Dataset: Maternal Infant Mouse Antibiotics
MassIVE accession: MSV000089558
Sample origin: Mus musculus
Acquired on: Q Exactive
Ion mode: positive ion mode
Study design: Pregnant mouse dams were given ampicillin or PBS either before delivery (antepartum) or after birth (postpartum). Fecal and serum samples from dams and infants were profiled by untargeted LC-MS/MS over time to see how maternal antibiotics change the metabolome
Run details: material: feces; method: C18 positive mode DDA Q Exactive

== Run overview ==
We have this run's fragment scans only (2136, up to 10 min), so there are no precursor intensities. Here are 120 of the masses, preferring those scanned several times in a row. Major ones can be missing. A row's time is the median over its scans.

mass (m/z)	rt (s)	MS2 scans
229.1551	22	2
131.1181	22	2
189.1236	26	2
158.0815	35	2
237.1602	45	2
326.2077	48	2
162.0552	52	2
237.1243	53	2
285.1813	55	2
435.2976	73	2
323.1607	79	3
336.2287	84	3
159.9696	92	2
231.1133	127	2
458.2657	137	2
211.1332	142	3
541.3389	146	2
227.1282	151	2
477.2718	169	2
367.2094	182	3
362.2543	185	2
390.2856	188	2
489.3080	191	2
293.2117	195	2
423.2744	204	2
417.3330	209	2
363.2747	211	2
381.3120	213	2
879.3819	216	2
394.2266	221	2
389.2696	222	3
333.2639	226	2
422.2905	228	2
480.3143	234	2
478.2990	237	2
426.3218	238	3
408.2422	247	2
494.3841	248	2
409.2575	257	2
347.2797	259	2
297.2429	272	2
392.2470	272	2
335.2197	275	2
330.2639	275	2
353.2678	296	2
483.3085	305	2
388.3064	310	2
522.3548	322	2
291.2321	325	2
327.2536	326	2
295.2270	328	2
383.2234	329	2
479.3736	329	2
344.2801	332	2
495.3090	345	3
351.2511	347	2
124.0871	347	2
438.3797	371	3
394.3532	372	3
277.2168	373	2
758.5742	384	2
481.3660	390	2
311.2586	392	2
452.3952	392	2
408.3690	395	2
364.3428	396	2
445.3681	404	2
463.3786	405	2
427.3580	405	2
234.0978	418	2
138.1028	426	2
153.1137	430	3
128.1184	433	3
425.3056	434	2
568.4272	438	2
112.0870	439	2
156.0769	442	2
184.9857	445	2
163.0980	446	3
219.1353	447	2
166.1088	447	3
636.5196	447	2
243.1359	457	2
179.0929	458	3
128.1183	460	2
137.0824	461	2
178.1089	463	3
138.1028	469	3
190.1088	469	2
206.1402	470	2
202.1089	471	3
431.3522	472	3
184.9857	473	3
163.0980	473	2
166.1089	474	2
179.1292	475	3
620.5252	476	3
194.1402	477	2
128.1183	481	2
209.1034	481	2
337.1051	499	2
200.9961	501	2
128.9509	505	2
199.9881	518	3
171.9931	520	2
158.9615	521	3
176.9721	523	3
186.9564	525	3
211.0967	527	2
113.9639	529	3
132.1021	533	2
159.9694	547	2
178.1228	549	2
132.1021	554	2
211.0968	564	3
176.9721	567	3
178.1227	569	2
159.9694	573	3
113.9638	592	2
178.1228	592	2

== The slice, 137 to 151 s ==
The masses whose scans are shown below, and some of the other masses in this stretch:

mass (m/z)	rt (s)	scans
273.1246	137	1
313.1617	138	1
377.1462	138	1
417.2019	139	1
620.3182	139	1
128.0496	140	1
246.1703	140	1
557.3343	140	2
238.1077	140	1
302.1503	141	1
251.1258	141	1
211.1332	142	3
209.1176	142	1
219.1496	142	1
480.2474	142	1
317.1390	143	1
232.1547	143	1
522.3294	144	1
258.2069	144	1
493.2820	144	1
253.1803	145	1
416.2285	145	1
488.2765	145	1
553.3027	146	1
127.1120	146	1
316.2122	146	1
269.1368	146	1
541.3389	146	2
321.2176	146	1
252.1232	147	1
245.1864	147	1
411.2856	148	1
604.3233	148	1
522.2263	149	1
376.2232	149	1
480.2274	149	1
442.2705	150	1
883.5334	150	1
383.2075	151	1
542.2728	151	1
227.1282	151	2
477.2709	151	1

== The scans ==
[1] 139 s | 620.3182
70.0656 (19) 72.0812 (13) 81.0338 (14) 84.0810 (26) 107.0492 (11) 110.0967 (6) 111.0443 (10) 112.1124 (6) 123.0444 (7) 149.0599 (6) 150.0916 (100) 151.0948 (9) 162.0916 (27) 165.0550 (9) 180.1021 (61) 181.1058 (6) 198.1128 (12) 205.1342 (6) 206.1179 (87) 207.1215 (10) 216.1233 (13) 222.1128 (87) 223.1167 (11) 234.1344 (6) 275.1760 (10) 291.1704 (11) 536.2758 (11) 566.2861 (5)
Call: Small ions: 150.0916 C9H12NO+, 123.0444 C7H7O2+, 112.1124 C7H14N+, 111.0443 C6H7O2+, 110.0967 C7H12N+, 107.0492 C7H7O+, 84.0810 C5H10N+, 81.0338 C5H5O+, 72.0812 C4H10N+, 70.0656 C4H8N+. Ranked ion formulas (unconfirmed): C31H46N3O10+ 0.26.

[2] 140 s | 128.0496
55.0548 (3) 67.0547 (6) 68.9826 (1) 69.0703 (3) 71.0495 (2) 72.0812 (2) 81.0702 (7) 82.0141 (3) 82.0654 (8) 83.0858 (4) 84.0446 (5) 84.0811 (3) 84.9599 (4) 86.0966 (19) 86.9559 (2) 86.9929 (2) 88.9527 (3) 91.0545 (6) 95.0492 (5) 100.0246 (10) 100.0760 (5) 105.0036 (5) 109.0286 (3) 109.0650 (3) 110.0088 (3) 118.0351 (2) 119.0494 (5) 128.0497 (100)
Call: Ion formula probably C9H6N+. Another ion of the same compound would help confirm this.

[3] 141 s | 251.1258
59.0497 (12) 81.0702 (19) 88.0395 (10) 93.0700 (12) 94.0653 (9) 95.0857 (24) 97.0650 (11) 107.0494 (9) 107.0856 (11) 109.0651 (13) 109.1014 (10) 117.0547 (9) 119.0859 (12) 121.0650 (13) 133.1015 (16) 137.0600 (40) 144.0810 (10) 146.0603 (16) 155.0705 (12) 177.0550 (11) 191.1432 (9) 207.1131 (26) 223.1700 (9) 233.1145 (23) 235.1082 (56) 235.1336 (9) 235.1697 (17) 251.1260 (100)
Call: Precursor loses H2O to 233.1145. Small ions: 155.0705 C8H11O3+, 144.0810 C10H10N+, 117.0547 C5H9O3+, 109.1014 C8H13+, 109.0651 C7H9O+, 107.0856 C8H11+, 97.0650 C6H9O+, 95.0857 C7H11+, 94.0653 C6H8N+, 93.0700 C7H9+, 88.0395 C3H6NO2+, 81.0702 C6H9+, 59.0497 C3H7O+.

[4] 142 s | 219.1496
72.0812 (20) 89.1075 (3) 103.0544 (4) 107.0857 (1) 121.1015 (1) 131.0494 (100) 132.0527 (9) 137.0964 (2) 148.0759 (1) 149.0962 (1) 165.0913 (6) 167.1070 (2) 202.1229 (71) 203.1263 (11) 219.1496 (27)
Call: [M+H]+ of C13H18N2O; best candidate, uncertain: Cinnamoyl putrescin, NCCCCNC(=O)C=Cc1ccccc1. Class: Cinnamic acids and derivatives.
Possible structures for C13H18N2O [M+H]+ (probability): Cinnamoyl putrescin, NCCCCNC(=O)C=Cc1ccccc1, p=0.67; not listed, p=0.33
Assigned peaks: 72.0812 = C4H10N+; 131.0494 = C9H7O+ loss of C4H12N2; 202.1229 = C13H16NO+ loss of NH3; 219.1496 = precursor

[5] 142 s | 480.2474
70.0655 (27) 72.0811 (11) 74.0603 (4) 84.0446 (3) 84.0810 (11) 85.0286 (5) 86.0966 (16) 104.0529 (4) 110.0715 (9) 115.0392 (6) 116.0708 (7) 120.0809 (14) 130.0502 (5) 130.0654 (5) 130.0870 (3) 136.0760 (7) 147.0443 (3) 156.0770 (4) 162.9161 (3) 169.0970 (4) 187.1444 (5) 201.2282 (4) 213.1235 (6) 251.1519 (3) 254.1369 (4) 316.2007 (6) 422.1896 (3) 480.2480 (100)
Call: Likely formula C25H35N3O5 ([M+Na]+, ion C25H35N3NaO5+). Class: Phenols. Another ion of the same compound would help confirm this.
Assigned peaks: 70.0655 = C4H8N+; 72.0811 = C4H10N+; 74.0603 = C3H8NO+; 84.0446 = C4H6NO+; 84.0810 = C5H10N+; 85.0286 = C4H5O2+; 86.0966 = C5H12N+; 110.0715 = C5H8N3+; 115.0392 = C5H7O3+; 116.0708 = C5H10NO2+; 120.0809 = C8H10N+; 130.0502 = C5H8NO3+; 130.0654 = C9H8N+; 130.0870 = C6H12NO2+; 136.0760 = C8H10NO+; 147.0443 = C9H7O2+; 156.0770 = C6H10N3O2+; 169.0970 = C8H13N2O2+; 187.1444 = C9H19N2O2+; 213.1235 = C10H17N2O3+; 251.1519 = C15H20N2Na+; 254.1369 = C11H21NNaO4+; 316.2007 = C16H27N3NaO2+; 480.2480 = precursor

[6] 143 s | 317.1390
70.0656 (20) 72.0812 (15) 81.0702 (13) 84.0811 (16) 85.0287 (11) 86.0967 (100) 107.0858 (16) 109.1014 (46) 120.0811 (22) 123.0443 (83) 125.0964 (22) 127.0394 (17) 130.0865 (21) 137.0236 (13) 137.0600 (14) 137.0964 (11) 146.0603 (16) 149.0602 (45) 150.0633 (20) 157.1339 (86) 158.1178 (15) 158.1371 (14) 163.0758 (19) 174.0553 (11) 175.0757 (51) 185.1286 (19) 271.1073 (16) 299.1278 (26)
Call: Precursor loses H2O to 299.1278. Small ions: 158.1178 C8H16NO2+, 157.1339 C8H17N2O+, 137.0964 C9H13O+, 137.0600 C8H9O2+, 130.0865 C6H12NO2+, 127.0394 C6H7O3+, 125.0964 C8H13O+, 123.0443 C7H7O2+, 120.0811 C8H10N+, 109.1014 C8H13+, 107.0858 C8H11+, 86.0967 C5H12N+, 85.0287 C4H5O2+, 84.0811 C5H10N+, 81.0702 C6H9+, 72.0812 C4H10N+, 70.0656 C4H8N+.

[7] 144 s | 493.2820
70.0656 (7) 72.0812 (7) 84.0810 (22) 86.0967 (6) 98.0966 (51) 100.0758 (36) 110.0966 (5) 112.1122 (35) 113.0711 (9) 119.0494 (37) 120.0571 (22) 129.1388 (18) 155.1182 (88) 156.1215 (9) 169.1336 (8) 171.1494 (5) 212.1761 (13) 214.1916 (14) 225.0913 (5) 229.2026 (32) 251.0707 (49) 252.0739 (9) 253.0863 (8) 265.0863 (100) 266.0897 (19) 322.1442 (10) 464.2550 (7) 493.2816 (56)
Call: Tentatively O=C1C2c3cc(ccc3OC2c2ccc(O)cc2)C2CC(O)=NCCCN1CCCCNCCCN2 or a related isomer (C28H36N4O4, [M+H]+).
Possible structures for C28H36N4O4 [M+H]+ (probability): O=C1C2c3cc(ccc3OC2c2ccc(O)cc2)C2CC(O)=NCCCN1CCCCNCCCN2, p=0.35; O=C1CC2NCCCNCCCCN(CCCN1)C(=O)C=Cc1ccc(O)c(c1)Oc1ccc2cc1, p=0.12; O=C1CC2NCCCNCCCCN(CCCN1)C(=O)C1c3c(cccc32)OC1c1ccc(O)cc1, p=0.11; O=C1CC2NCCCCNCCCN(CCCN1)C(=O)C1c3cc2ccc3OC1c1ccc(O)cc1, p=0.06; not listed, p=0.36
Assigned peaks: 70.0656 = C4H8N+; 72.0812 = C4H10N+; 84.0810 = C5H10N+; 86.0967 = C5H12N+; 98.0966 = C6H12N+; 100.0758 = C5H10NO+; 110.0966 = C7H12N+; 112.1122 = C7H14N+; 113.0711 = C5H9N2O+; 119.0494 = C8H7O+; 120.0571 = C8H8O+•; 129.1388 = C7H17N2+; 155.1182 = C8H15N2O+; 169.1336 = C9H17N2O+; 171.1494 = C9H19N2O+; 212.1761 = C11H22N3O+; 214.1916 = C11H24N3O+; 225.0913 = C15H13O2+; 229.2026 = C11H25N4O+; 251.0707 = C16H11O3+; 253.0863 = C16H13O3+; 265.0863 = C17H13O3+; 322.1442 = C20H20NO3+; 464.2550 = C27H34N3O4+ loss of CH3N; 493.2816 = precursor

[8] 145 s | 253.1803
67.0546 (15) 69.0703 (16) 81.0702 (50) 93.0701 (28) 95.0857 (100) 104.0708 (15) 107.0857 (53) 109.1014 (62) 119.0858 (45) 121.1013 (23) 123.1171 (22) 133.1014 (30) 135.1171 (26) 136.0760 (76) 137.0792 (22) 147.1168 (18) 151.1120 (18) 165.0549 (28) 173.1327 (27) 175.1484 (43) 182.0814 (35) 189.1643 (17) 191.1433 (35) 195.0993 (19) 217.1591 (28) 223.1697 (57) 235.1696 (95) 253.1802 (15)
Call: Likely formula C15H24O3 ([M+H]+, ion C15H25O3+).
Assigned peaks: 67.0546 = C5H7+; 69.0703 = C5H9+; 81.0702 = C6H9+; 93.0701 = C7H9+; 95.0857 = C7H11+; 107.0857 = C8H11+; 109.1014 = C8H13+; 119.0858 = C9H11+; 123.1171 = C9H15+; 133.1014 = C10H13+; 135.1171 = C10H15+; 147.1168 = C11H15+; 151.1120 = C10H15O+; 173.1327 = C13H17+; 175.1484 = C13H19+ loss of C2H6O3; 189.1643 = C14H21+ loss of CH2O2 + H2O; 191.1433 = C13H19O+ loss of C2H6O2; 217.1591 = C15H21O+ loss of 2 H2O; 223.1697 = C14H23O2+ loss of CH2O; 235.1696 = C15H23O2+ loss of H2O; 253.1802 = precursor

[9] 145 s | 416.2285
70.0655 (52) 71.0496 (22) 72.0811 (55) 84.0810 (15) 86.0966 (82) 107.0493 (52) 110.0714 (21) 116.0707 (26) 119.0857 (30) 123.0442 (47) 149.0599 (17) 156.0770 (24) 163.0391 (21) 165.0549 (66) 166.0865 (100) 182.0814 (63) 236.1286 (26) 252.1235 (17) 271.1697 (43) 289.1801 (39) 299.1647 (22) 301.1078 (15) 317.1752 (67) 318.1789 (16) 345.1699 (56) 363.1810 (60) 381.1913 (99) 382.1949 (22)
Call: Ion formula probably C20H34NO8+.
Assigned peaks: 71.0496 = C4H7O+; 107.0493 = C7H7O+; 119.0857 = C9H11+; 123.0442 = C7H7O2+; 149.0599 = C9H9O2+; 163.0391 = C9H7O3+; 165.0549 = C9H9O3+; 166.0865 = C9H12NO2+; 182.0814 = C9H12NO3+; 236.1286 = C13H18NO3+; 252.1235 = C13H18NO4+; 271.1697 = C18H23O2+; 289.1801 = C18H25O3+; 299.1647 = C19H23O3+; 317.1752 = C19H25O4+; 345.1699 = C20H25O5+; 363.1810 = C20H27O6+ loss of 2 H2O + NH3; 381.1913 = C20H29O7+ loss of H2O + NH3

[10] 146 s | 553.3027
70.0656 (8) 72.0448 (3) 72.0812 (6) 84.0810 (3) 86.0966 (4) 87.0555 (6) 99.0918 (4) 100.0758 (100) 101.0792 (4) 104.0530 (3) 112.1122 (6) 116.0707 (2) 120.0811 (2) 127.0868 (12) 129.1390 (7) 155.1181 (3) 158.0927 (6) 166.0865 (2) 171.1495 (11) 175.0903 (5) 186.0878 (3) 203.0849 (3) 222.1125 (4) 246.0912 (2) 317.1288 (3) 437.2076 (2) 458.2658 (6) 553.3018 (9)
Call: Small ions: 171.1495 C9H19N2O+, 158.0927 C6H12N3O2+, 129.1390 C7H17N2+, 127.0868 C6H11N2O+, 112.1122 C7H14N+, 100.0758 C5H10NO+, 87.0555 C3H7N2O+, 72.0812 C4H10N+, 70.0656 C4H8N+. Ranked ion formulas (unconfirmed): C30H41N4O6+ 0.16.

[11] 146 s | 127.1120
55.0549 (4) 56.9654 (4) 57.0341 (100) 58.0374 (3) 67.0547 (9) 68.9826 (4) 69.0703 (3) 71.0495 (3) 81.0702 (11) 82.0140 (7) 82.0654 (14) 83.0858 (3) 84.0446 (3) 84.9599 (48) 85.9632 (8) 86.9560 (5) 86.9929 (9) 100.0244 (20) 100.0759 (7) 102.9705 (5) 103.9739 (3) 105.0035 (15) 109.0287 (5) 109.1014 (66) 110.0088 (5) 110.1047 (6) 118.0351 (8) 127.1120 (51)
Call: Ion formula C8H15O+; adduct and structure open. This scan alone may not settle the call.
Possible structures for C8H14O [M+H]+ (probability): sulcatone, CC(=O)CCC=C(C)C, p=0.29; 5-Octen-2-one, CCC=CCCC(C)=O, p=0.05; 5-Methyl-5-hepten-2-one, CC=C(C)CCC(C)=O, p=0.04; not listed, p=0.62
Assigned peaks: 55.0549 = C4H7+ loss of C4H8O; 57.0341 = C3H5O+ loss of C5H10; 67.0547 = C5H7+ loss of C3H8O; 81.0702 = C6H9+ loss of C2H6O; 109.1014 = C8H13+ loss of H2O; 127.1120 = precursor

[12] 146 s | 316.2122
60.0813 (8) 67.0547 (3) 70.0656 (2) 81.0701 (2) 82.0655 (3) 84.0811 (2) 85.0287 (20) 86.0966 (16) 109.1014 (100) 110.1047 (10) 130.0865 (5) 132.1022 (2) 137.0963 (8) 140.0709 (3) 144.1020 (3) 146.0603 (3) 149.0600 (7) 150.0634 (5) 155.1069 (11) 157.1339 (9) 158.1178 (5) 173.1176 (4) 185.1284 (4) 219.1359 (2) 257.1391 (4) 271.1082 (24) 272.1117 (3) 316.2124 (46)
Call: Tentatively the lipid CAR 9:1;O (C16H29NO5, [M+H]+).
Assigned peaks: 60.0813 = C3H10N+; 85.0287 = C4H5O2+; 86.0966 = C5H12N+; 109.1014 = C8H13+; 130.0865 = C6H12NO2+; 137.0963 = C9H13O+; 149.0600 = C9H9O2+; 155.1069 = C9H15O2+; 158.1178 = C8H16NO2+; 173.1176 = C9H17O3+; 316.2124 = precursor

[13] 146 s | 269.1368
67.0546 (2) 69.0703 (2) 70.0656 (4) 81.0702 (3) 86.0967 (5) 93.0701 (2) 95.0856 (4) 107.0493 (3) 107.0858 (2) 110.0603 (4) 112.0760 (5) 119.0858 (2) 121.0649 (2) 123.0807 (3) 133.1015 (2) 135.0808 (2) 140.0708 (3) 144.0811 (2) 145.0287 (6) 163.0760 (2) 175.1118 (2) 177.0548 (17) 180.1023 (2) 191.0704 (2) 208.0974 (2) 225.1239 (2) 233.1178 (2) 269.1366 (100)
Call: Small ions: 144.0811 C10H10N+, 135.0808 C9H11O+, 133.1015 C10H13+, 123.0807 C8H11O+, 121.0649 C8H9O+, 119.0858 C9H11+, 112.0760 C6H10NO+, 110.0603 C6H8NO+, 107.0858 C8H11+, 107.0493 C7H7O+, 95.0856 C7H11+, 93.0701 C7H9+, 86.0967 C5H12N+, 81.0702 C6H9+, 70.0656 C4H8N+, 69.0703 C5H9+, 67.0546 C5H7+.

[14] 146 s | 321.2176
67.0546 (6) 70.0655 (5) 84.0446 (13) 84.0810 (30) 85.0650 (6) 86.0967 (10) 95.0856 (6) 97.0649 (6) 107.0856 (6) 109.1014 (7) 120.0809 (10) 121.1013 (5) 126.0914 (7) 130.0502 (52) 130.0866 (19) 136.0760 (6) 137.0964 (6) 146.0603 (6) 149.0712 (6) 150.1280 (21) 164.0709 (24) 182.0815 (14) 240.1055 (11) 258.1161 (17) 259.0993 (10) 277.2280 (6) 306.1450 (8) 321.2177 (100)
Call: Precursor loses CO2 to 277.2280. Small ions: 150.1280 C10H16N+, 137.0964 C9H13O+, 136.0760 C8H10NO+, 130.0866 C6H12NO2+, 130.0502 C5H8NO3+, 126.0914 C7H12NO+, 120.0809 C8H10N+, 109.1014 C8H13+, 107.0856 C8H11+, 97.0649 C6H9O+, 95.0856 C7H11+, 86.0967 C5H12N+, 85.0650 C5H9O+, 84.0810 C5H10N+, 84.0446 C4H6NO+, 70.0655 C4H8N+, 67.0546 C5H7+. Ranked ion formulas (unconfirmed): C18H29N2O3+ 0.39.

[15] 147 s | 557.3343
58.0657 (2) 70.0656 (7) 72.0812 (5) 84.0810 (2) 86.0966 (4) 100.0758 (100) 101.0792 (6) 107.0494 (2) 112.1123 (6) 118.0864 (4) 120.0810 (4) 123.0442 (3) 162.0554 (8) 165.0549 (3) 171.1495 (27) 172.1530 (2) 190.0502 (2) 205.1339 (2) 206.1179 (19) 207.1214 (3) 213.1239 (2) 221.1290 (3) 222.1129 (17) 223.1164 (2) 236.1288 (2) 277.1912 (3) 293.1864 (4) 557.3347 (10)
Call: Ion formula probably C30H45N4O6+. Class: Phenols.
Assigned peaks: 70.0656 = C4H8N+; 72.0812 = C4H10N+; 100.0758 = C5H10NO+; 112.1123 = C7H14N+; 118.0864 = C5H12NO2+; 120.0810 = C8H10N+; 162.0554 = C9H8NO2+; 171.1495 = C9H19N2O+; 206.1179 = C12H16NO2+; 222.1129 = C12H16NO3+; 293.1864 = C16H25N2O3+; 557.3347 = precursor

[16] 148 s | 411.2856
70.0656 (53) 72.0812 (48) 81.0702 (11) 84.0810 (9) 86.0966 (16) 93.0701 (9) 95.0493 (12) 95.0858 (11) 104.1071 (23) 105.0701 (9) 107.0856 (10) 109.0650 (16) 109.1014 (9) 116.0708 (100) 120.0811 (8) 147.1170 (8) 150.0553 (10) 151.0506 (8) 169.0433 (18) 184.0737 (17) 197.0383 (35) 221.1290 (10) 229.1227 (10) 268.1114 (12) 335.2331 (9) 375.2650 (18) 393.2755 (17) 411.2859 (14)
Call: Likely formula C22H38N2O5 ([M+H]+, ion C22H39N2O5+). This scan alone may not settle the call.
Assigned peaks: 70.0656 = C4H8N+; 72.0812 = C4H10N+; 81.0702 = C6H9+; 84.0810 = C5H10N+; 86.0966 = C5H12N+; 93.0701 = C7H9+; 95.0493 = C6H7O+; 95.0858 = C7H11+; 104.1071 = C5H14NO+; 105.0701 = C8H9+; 107.0856 = C8H11+; 109.0650 = C7H9O+; 109.1014 = C8H13+; 116.0708 = C5H10NO2+; 120.0811 = C8H10N+; 147.1170 = C11H15+; 150.0553 = C8H8NO2+; 151.0506 = C7H7N2O2+; 221.1290 = C12H17N2O2+; 335.2331 = C19H31N2O3+ loss of C3H8O2; 375.2650 = C22H35N2O3+ loss of 2 H2O; 393.2755 = C22H37N2O4+ loss of H2O; 411.2859 = precursor

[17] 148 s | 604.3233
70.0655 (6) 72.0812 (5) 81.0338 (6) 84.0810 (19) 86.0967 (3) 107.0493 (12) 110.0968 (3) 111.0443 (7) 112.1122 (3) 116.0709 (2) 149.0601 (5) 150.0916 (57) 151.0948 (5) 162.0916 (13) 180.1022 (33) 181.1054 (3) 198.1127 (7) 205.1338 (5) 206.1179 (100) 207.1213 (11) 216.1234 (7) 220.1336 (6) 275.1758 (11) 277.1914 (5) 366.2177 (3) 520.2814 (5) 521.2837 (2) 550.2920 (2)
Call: Ion formula probably C31H46N3O9+.
Possible structures for C31H45N3O9 [M+H]+ (probability): O=C(CCc1ccc(O)cc1)NCCCN(CCCCNCC(=O)C(O)C(O)C(O)CO)C(=O)CCc1ccc(O)cc1 (in silico), p=0.14; not listed, p=0.86
Assigned peaks: 70.0655 = C4H8N+; 72.0812 = C4H10N+; 81.0338 = C5H5O+; 84.0810 = C5H10N+; 107.0493 = C7H7O+; 111.0443 = C6H7O2+; 149.0601 = C9H9O2+; 150.0916 = C9H12NO+; 162.0916 = C10H12NO+; 180.1022 = C10H14NO2+; 198.1127 = C10H16NO3+; 205.1338 = C12H17N2O+; 206.1179 = C12H16NO2+; 216.1234 = C10H18NO4+; 220.1336 = C13H18NO2+; 275.1758 = C16H23N2O2+; 277.1914 = C16H25N2O2+; 520.2814 = C30H38N3O5+

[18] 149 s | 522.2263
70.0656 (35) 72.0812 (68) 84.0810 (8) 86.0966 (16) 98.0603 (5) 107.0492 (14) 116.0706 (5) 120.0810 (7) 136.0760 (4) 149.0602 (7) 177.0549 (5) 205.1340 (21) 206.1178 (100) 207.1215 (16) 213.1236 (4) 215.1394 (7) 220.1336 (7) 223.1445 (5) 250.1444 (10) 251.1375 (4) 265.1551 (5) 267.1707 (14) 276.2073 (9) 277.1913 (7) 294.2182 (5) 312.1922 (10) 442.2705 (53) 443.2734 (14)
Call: Precursor loses SO3 to 442.2705. Small ions: 120.0810 C8H10N+, 116.0706 C5H10NO2+, 107.0492 C7H7O+, 86.0966 C5H12N+, 84.0810 C5H10N+, 72.0812 C4H10N+, 70.0656 C4H8N+.

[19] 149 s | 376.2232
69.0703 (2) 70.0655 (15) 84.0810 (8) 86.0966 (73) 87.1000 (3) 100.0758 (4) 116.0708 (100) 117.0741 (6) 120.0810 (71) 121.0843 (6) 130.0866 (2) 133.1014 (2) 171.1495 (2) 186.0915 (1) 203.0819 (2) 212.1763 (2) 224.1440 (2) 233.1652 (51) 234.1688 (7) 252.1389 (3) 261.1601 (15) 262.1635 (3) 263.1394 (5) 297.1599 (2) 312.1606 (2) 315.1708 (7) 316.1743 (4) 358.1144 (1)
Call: Tentatively Leu-Phe-Pro, CC(C)CC(N)C(=O)NC(Cc1ccccc1)C(=O)N1CCCC1C(=O)O or a related isomer (C20H29N3O4, [M+H]+).
Possible structures for C20H29N3O4 [M+H]+ (probability): Leu-Phe-Pro, CC(C)CC(N)C(=O)NC(Cc1ccccc1)C(=O)N1CCCC1C(=O)O, p=0.07; Ile-Phe-Pro, CCC(C)C(N)C(=O)NC(Cc1ccccc1)C(=O)N1CCCC1C(=O)O, p=0.03; not listed, p=0.90
Assigned peaks: 70.0655 = C4H8N+; 84.0810 = C5H10N+; 86.0966 = C5H12N+; 116.0708 = C5H10NO2+; 120.0810 = C8H10N+; 233.1652 = C14H21N2O+; 261.1601 = C15H21N2O2+; 263.1394 = C14H19N2O3+; 315.1708 = C18H23N2O3+ loss of C2H7NO

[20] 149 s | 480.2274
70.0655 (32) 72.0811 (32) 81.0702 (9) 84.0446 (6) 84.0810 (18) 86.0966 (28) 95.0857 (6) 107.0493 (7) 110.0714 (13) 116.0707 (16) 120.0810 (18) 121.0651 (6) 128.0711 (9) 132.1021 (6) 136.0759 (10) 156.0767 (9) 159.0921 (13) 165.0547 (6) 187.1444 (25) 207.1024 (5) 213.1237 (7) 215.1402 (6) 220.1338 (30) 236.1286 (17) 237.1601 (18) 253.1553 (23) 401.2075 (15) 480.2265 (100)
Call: Small ions: 159.0921 C10H11N2+, 156.0767 C6H10N3O2+, 136.0759 C8H10NO+, 132.1021 C6H14NO2+, 128.0711 C6H10NO2+, 121.0651 C8H9O+, 120.0810 C8H10N+, 116.0707 C5H10NO2+, 110.0714 C5H8N3+, 107.0493 C7H7O+, 95.0857 C7H11+, 86.0966 C5H12N+, 84.0810 C5H10N+, 84.0446 C4H6NO+, 81.0702 C6H9+, 72.0811 C4H10N+, 70.0655 C4H8N+.

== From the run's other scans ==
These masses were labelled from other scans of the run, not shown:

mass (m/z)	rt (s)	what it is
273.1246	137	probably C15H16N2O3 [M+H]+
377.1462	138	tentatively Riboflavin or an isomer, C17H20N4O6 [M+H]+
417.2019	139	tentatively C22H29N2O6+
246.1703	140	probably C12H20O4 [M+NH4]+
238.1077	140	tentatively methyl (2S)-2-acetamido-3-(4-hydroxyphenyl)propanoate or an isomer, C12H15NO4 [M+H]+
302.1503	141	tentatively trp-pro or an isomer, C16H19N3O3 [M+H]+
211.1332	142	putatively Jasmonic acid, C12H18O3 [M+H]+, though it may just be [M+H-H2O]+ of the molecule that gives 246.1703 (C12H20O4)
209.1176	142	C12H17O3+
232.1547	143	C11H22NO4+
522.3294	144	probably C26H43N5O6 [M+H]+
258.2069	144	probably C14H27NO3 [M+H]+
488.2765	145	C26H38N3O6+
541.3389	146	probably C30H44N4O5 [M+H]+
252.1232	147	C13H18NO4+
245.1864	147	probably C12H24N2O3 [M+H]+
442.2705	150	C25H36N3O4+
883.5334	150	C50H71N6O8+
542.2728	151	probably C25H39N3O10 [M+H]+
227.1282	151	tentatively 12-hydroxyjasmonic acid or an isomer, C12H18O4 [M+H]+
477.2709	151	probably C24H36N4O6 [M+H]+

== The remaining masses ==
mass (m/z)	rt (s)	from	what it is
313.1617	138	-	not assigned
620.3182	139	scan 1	not assigned
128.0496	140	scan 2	tentatively C9H6N+
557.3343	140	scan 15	tentatively C30H45N4O6+
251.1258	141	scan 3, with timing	probably [M+Na]+ of the molecule that gives 246.1703 (C12H20O4)
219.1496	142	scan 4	tentatively Cinnamoyl putrescin, C13H18N2O [M+H]+
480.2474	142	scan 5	probably C25H35N3O5 [M+Na]+
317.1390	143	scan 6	not assigned
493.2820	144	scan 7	tentatively O=C1C2c3cc(ccc3OC2c2ccc(O)cc2)C2CC(O)=NCCCN1CCCCNCCCN2 or an isomer, C28H36N4O4 [M+H]+
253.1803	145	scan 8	probably C15H24O3 [M+H]+
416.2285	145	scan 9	tentatively C20H34NO8+
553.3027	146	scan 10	not assigned
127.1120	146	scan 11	probably C8H15O+
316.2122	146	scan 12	tentatively CAR 9:1;O, C16H29NO5 [M+H]+
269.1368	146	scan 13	not assigned
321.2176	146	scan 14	not assigned
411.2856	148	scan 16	probably C22H38N2O5 [M+H]+
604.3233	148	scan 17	tentatively C31H46N3O9+
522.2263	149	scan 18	not assigned
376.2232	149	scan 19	tentatively Leu-Phe-Pro or an isomer, C20H29N3O4 [M+H]+
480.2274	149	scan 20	not assigned
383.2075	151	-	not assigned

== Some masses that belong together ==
- At 140 s, 2 masses probably come from one molecule, C12H20O4: 246.1703 [M+NH4]+ and 251.1258 [M+Na]+.